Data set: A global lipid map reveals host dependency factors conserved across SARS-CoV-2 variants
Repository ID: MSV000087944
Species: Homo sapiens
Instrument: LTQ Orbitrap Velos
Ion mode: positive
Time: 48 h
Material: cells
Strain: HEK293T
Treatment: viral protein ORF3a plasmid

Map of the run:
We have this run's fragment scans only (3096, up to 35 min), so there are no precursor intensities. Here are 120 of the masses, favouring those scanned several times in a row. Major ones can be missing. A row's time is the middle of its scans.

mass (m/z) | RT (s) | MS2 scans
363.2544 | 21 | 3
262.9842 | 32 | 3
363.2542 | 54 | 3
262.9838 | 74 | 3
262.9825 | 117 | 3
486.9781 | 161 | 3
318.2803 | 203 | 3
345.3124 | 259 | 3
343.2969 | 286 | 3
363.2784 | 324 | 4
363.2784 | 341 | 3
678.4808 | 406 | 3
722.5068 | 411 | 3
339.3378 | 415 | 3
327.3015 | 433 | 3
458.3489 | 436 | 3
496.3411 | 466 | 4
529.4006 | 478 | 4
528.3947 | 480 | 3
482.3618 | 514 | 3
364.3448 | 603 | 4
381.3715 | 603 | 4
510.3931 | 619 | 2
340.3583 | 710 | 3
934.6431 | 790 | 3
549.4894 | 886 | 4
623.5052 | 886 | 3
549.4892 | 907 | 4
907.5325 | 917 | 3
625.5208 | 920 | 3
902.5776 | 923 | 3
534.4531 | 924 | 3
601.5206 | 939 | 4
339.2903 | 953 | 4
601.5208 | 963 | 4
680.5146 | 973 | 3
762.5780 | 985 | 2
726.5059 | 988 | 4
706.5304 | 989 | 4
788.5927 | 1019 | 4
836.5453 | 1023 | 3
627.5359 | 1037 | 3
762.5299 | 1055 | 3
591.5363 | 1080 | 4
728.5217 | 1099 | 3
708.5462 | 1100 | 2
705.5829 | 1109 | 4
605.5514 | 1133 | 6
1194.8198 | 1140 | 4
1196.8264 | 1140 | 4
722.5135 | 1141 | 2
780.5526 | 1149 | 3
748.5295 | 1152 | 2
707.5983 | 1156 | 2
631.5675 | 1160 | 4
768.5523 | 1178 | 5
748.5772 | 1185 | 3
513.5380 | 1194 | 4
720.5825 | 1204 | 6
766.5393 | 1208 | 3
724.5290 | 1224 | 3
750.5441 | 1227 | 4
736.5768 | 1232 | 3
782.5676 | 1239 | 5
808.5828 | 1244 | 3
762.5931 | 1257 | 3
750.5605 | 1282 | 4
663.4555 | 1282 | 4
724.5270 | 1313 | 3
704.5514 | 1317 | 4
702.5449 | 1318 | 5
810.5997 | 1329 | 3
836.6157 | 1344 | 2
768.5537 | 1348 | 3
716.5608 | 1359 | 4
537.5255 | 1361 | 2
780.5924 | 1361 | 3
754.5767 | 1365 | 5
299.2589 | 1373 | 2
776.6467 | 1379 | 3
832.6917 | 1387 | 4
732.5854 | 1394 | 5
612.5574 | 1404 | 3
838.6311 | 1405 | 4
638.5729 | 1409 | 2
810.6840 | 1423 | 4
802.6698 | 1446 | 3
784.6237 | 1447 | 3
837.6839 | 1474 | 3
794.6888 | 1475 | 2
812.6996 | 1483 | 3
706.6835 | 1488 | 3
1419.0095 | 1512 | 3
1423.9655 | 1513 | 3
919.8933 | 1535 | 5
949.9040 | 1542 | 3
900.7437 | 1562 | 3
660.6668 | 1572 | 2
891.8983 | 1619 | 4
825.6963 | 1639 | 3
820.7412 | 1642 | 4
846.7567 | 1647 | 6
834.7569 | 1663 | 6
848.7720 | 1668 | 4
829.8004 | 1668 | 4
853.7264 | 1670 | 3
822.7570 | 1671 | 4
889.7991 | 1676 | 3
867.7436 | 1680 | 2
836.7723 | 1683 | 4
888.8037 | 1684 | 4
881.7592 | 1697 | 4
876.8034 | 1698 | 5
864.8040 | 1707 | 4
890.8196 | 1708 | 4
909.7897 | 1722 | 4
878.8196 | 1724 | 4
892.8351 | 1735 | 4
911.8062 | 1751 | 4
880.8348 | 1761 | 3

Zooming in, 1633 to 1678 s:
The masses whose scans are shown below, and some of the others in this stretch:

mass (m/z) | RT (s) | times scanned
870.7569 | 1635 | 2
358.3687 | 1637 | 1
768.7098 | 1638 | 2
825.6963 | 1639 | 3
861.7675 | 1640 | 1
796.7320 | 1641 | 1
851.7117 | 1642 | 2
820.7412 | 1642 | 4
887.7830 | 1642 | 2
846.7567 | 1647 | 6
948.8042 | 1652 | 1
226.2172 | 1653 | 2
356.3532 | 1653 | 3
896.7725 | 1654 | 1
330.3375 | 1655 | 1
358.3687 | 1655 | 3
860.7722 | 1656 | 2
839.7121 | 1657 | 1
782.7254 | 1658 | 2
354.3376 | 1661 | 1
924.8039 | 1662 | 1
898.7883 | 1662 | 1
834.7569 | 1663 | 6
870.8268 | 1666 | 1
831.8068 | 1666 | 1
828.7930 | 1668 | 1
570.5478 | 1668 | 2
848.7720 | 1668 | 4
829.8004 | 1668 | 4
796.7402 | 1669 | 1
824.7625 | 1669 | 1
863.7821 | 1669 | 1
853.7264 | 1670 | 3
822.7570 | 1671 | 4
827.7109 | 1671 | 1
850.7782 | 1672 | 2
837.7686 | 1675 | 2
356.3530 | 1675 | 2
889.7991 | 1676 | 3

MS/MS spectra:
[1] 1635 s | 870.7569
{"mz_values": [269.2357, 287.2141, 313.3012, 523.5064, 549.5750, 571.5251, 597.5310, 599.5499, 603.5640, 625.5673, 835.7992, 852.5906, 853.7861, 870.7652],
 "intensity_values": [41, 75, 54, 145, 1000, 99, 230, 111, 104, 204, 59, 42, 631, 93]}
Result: Best ion formula, uncertain: C55H100NO6+. Much of the strong signal is not assigned to this ion.

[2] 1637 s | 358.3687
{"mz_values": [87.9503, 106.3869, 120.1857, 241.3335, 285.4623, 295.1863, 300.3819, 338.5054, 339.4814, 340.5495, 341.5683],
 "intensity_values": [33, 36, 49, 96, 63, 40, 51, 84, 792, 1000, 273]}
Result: Best ion formula, uncertain: C22H48NO2+. This scan alone may not settle the call.

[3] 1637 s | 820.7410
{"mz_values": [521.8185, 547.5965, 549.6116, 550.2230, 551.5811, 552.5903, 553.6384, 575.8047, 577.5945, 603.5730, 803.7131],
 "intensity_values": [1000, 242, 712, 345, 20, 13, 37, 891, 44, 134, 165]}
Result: Best ion formula, uncertain: C51H98NO6+. Much of the strong signal is not assigned to this ion.

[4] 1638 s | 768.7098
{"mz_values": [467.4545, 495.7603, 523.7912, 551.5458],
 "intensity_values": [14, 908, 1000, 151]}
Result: Best ion formula, uncertain: C47H94NO6+. This scan alone may not settle the call. Much of the strong signal is not assigned to this ion.

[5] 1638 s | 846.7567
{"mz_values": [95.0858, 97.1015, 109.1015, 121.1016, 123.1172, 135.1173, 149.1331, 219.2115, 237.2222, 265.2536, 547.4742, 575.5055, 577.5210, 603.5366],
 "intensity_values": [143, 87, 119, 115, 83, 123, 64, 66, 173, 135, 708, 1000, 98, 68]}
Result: Level 3: TG 50:3 | C53H96O6 | [M+NH4]+. Sum composition; the individual chains are not resolved.
Assigned peaks:
  603.5366 C39H71O4+
  577.5210 C37H69O4+
  575.5055 C37H67O4+
  547.4742 C35H63O4+
  265.2536 C18H33O+
  237.2222 C16H29O+
  219.2115 C16H27+
  149.1331 C11H17+
  135.1173 C10H15+
  123.1172 C9H15+
  121.1016 C9H13+
  109.1015 C8H13+
  97.1015 C7H13+
  95.0858 C7H11+

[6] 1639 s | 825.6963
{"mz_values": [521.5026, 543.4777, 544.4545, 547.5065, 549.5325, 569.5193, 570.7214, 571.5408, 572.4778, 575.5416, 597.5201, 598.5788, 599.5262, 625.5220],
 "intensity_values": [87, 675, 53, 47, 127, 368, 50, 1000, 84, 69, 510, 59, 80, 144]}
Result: Ion formula C51H94NaO6+; adduct and structure open. This scan alone may not settle the call.

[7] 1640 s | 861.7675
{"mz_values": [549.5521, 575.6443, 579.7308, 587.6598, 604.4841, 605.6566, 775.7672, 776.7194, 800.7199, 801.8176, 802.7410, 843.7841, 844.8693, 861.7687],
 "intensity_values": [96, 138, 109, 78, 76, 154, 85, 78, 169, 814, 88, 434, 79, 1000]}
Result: Best ion formula, uncertain: C53H101N2O6+. This ion alone may not settle the call.

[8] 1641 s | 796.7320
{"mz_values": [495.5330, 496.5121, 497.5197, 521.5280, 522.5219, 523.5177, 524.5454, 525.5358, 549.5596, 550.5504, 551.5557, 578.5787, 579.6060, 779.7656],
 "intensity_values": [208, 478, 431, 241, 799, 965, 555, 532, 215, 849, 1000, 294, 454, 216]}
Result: Best ion formula, uncertain: C49H96NO6+. What was isolated is the M+2 isotope of that ion.

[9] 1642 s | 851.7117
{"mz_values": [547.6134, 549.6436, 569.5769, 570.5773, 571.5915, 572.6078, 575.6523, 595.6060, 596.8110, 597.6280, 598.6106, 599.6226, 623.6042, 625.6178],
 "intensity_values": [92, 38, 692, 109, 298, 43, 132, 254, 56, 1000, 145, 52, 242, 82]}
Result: Ion formula C53H96NaO6+; adduct and structure open. This scan alone may not settle the call.

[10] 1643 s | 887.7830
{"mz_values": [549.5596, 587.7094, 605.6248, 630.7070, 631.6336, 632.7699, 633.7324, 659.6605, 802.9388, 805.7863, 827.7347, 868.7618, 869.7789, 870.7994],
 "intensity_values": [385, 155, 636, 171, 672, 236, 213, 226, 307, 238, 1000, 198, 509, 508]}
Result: Best ion formula, uncertain: C55H103N2O6+. This ion alone may not settle the call.

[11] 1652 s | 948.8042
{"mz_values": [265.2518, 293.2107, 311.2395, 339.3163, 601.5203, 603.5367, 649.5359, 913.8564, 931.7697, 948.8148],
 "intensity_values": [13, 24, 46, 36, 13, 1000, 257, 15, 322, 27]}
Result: Best ion formula, uncertain: C61H106NO6+. This scan alone may not settle the call.
Assigned peaks:
  948.8148 C61H106NO6+ precursor
  603.5367 C39H71O4+

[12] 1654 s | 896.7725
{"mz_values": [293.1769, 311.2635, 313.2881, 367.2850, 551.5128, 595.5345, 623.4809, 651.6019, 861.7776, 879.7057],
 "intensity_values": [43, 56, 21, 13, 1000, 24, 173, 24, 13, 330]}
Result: Ion formula C57H102NO6+; adduct and structure open. This scan alone may not settle the call.

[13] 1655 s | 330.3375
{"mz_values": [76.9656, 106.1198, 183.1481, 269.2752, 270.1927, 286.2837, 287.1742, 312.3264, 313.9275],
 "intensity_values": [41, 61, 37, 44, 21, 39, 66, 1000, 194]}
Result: Ion formula C20H44NO2+; adduct and structure open.
Assigned peaks:
  312.3264 C20H42NO+ (loss of H2O)

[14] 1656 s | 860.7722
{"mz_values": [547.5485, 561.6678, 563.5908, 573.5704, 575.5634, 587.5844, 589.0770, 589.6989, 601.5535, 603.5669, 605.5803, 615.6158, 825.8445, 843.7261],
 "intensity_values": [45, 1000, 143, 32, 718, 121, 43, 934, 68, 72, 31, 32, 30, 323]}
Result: Best ion formula, uncertain: C54H102NO6+.

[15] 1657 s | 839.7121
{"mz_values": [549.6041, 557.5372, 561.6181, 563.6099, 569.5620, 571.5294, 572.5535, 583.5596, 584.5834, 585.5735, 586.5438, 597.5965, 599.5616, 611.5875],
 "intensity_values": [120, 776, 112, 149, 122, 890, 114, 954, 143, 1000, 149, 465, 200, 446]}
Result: Best ion formula, uncertain: C52H96NaO6+. This ion alone may not settle the call.

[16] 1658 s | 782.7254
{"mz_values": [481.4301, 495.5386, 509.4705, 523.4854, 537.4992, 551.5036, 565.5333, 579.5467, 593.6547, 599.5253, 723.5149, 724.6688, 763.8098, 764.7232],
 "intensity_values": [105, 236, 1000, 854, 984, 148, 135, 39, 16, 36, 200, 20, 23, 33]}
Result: Ion formula C48H96NO6+; adduct and structure open. This scan alone may not settle the call.

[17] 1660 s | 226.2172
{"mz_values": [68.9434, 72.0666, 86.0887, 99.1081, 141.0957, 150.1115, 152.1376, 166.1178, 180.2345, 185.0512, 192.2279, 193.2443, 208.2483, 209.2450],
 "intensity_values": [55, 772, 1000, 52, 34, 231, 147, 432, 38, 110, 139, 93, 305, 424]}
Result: Best ion formula, uncertain: C14H28NO+. This scan alone may not settle the call. Much of the strong signal is not assigned to this ion.

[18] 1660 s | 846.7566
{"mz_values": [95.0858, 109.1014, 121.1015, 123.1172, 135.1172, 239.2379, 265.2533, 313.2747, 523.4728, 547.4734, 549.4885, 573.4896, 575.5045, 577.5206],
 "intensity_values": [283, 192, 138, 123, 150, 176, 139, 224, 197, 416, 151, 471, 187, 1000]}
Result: Lipid: TG 50:3 (C53H96O6, [M+NH4]+).
Assigned peaks:
  577.5206 C37H69O4+
  575.5045 C37H67O4+
  573.4896 C37H65O4+
  549.4885 C35H65O4+
  547.4734 C35H63O4+
  523.4728 C33H63O4+
  313.2747 C19H37O3+
  265.2533 C18H33O+
  239.2379 C16H31O+
  135.1172 C10H15+
  123.1172 C9H15+
  121.1015 C9H13+
  109.1014 C8H13+
  95.0858 C7H11+

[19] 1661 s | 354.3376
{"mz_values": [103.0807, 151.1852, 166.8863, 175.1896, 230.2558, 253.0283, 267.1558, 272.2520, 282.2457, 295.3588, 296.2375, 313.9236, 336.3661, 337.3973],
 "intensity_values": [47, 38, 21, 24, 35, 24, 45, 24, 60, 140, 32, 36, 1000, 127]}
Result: Best ion formula, uncertain: C22H44NO2+. Much of the strong signal is not assigned to this ion.

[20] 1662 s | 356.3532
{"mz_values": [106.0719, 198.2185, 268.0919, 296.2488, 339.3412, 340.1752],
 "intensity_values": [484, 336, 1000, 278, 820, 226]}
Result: Ion formula C22H46NO2+; adduct and structure open. Much of the strong signal is not assigned to this ion.

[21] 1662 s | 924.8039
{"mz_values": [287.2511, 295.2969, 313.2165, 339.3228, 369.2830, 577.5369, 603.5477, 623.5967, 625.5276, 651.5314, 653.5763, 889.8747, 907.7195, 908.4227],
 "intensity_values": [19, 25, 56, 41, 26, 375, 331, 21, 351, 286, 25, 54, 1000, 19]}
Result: Ion formula C59H106NO6+; adduct and structure open.

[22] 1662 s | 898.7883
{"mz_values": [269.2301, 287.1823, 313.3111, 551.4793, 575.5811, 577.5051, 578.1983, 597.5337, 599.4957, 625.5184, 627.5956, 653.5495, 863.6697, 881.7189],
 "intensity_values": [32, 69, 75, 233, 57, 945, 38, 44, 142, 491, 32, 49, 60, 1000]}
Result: Best ion formula, uncertain: C57H104NO6+.

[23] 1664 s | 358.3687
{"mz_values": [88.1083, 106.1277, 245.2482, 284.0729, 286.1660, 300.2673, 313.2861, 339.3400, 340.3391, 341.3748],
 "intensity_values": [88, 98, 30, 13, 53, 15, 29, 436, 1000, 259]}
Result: Best ion formula, uncertain: C22H48NO2+. Much of the strong signal is not assigned to this ion.

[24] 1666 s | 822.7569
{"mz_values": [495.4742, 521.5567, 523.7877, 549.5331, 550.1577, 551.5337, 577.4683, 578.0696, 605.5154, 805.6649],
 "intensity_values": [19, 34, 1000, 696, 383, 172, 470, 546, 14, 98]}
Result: Best ion formula, uncertain: C51H100NO6+. Much of the strong signal is not assigned to this ion.

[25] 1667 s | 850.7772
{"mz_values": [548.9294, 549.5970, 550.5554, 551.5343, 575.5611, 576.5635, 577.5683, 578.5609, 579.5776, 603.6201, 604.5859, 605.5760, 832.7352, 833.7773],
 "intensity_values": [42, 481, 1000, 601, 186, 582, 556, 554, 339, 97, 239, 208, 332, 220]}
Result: Best ion formula, uncertain: C53H102NO6+. What was isolated is the M+2 isotope of that ion.

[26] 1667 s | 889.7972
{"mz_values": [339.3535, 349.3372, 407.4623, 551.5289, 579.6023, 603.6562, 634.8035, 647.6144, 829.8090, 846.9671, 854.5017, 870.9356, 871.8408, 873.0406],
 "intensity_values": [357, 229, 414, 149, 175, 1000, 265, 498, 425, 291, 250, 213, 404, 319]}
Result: Best ion formula, uncertain: C55H105N2O6+. This ion alone may not settle the call.

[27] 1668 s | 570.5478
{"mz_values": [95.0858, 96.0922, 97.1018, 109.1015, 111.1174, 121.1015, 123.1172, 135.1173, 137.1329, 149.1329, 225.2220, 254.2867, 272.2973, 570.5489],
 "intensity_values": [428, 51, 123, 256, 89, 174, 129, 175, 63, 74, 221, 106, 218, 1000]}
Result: Small ions: 149.1329 C11H17+, 137.1329 C10H17+, 135.1173 C10H15+, 123.1172 C9H15+, 121.1015 C9H13+, 111.1174 C8H15+, 109.1015 C8H13+, 97.1018 C7H13+, 95.0858 C7H11+. Tentative formulas, best first: C35H72NO4+ 0.36. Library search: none.

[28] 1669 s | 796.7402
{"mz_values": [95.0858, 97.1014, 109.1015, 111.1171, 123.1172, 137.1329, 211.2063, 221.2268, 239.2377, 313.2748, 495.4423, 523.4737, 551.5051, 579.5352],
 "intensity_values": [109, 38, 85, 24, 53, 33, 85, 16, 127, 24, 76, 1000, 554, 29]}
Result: [M+NH4]+ of TG 46:0, C49H94O6 (rule-based lipid annotation).
Assigned peaks:
  551.5051 C35H67O4+
  523.4737 C33H63O4+
  495.4423 C31H59O4+
  239.2377 C16H31O+
  211.2063 C14H27O+
  123.1172 C9H15+
  109.1015 C8H13+
  95.0858 C7H11+

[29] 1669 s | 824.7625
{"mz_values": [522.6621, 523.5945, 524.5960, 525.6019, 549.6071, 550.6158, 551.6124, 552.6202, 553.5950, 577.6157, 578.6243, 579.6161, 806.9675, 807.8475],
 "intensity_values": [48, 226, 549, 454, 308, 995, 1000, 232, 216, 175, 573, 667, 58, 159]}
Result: Best ion formula, uncertain: C51H100NO6+. What was isolated is the M+2 isotope of that ion.

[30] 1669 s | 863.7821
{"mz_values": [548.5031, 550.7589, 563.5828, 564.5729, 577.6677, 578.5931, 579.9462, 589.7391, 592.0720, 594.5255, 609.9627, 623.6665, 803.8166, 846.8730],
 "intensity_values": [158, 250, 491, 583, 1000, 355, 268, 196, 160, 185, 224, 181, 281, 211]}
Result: Best ion formula, uncertain: C53H103N2O6+. This ion alone may not settle the call.

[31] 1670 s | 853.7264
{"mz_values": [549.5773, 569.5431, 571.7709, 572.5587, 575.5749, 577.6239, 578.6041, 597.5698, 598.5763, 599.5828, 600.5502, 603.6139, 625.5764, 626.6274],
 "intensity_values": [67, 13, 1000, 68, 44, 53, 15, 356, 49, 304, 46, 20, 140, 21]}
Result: Ion formula C53H98NaO6+; adduct and structure open. This scan alone may not settle the call. Much of the strong signal is not assigned to this ion.

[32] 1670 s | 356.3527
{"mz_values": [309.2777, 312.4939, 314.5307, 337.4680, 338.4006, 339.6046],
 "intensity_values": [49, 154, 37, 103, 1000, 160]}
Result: Ion formula C22H46NO2+; adduct and structure open. This scan alone may not settle the call. Much of the strong signal is not assigned to this ion.

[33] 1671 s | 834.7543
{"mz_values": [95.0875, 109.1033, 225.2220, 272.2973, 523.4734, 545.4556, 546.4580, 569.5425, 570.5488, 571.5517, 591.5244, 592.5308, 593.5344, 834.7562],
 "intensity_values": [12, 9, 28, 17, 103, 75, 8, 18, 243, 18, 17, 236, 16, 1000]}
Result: Best ion formula, uncertain: C52H100NO6+. This scan alone may not settle the call.
Assigned peaks:
  834.7562 C52H100NO6+ precursor
  592.5308 C37H70NO4+
  570.5488 C35H72NO4+
  523.4734 C33H63O4+
  225.2220 C15H29O+

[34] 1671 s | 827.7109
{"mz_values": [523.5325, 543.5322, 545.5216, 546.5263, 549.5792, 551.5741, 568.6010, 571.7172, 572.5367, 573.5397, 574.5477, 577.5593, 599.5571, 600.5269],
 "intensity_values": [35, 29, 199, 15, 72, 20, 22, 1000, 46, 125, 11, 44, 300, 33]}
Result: Ion formula C51H96NaO6+; adduct and structure open. This scan alone may not settle the call.

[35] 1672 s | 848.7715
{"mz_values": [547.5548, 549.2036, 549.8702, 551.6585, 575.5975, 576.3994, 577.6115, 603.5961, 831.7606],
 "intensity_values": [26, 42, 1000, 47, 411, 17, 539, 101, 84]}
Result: Best ion formula, uncertain: C53H102NO6+.

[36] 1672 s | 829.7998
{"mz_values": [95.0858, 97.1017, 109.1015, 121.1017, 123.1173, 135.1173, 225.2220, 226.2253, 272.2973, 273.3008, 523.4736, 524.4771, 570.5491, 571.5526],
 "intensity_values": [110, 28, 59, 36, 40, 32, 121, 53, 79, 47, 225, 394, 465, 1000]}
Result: Small ions: 109.1015 C8H13+, 95.0858 C7H11+. Formula: undetermined. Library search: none.

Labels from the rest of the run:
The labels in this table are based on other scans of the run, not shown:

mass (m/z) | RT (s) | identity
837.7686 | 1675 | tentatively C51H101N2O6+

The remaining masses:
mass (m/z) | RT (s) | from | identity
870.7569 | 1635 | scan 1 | tentatively C55H100NO6+ (the spectrum may be mixed)
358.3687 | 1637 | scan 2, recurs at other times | tentatively C22H48NO2+ (perhaps background, or a peak's tail)
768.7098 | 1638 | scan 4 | tentatively C47H94NO6+ (the spectrum may be mixed)
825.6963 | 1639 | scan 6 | probably C51H94NaO6+
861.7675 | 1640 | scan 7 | tentatively C53H101N2O6+
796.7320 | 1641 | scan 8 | perhaps an isotope peak of C49H96NO6+
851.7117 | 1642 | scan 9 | probably C53H96NaO6+
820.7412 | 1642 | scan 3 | tentatively C51H98NO6+ (the spectrum may be mixed)
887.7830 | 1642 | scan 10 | tentatively C55H103N2O6+
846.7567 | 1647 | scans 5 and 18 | TG 50:3, C53H96O6 [M+NH4]+
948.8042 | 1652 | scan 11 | tentatively C61H106NO6+
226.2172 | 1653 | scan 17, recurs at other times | tentatively C14H28NO+ (the spectrum may be mixed) (perhaps background, or a peak's tail)
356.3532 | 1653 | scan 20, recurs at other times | probably C22H46NO2+ (the spectrum may be mixed) (perhaps background, or a peak's tail)
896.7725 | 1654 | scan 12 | probably C57H102NO6+
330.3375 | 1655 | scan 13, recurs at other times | C20H44NO2+ (perhaps background, or a peak's tail)
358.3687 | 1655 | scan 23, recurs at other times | tentatively C22H48NO2+ (the spectrum may be mixed) (perhaps background, or a peak's tail)
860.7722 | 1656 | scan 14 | tentatively C54H102NO6+
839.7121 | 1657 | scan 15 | tentatively C52H96NaO6+
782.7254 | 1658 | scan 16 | probably C48H96NO6+
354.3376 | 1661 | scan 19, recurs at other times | tentatively C22H44NO2+ (the spectrum may be mixed) (perhaps background, or a peak's tail)
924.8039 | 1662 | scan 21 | probably C59H106NO6+
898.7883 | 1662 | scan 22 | tentatively C57H104NO6+
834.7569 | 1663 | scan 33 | tentatively C52H100NO6+
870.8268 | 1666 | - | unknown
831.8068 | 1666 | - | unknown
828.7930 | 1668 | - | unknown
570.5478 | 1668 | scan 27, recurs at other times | unknown (perhaps background, or a peak's tail)
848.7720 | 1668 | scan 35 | tentatively C53H102NO6+
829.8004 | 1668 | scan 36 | unknown
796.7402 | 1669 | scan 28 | TG 46:0, C49H94O6 [M+NH4]+
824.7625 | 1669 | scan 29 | perhaps an isotope peak of C51H100NO6+
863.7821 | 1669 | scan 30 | tentatively C53H103N2O6+
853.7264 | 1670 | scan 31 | probably C53H98NaO6+ (the spectrum may be mixed)
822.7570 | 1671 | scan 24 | tentatively C51H100NO6+ (the spectrum may be mixed)
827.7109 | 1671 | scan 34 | probably C51H96NaO6+
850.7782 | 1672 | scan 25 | perhaps an isotope peak of C53H102NO6+
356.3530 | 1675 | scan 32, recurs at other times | probably C22H46NO2+ (the spectrum may be mixed) (perhaps background, or a peak's tail)
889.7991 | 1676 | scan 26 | tentatively C55H105N2O6+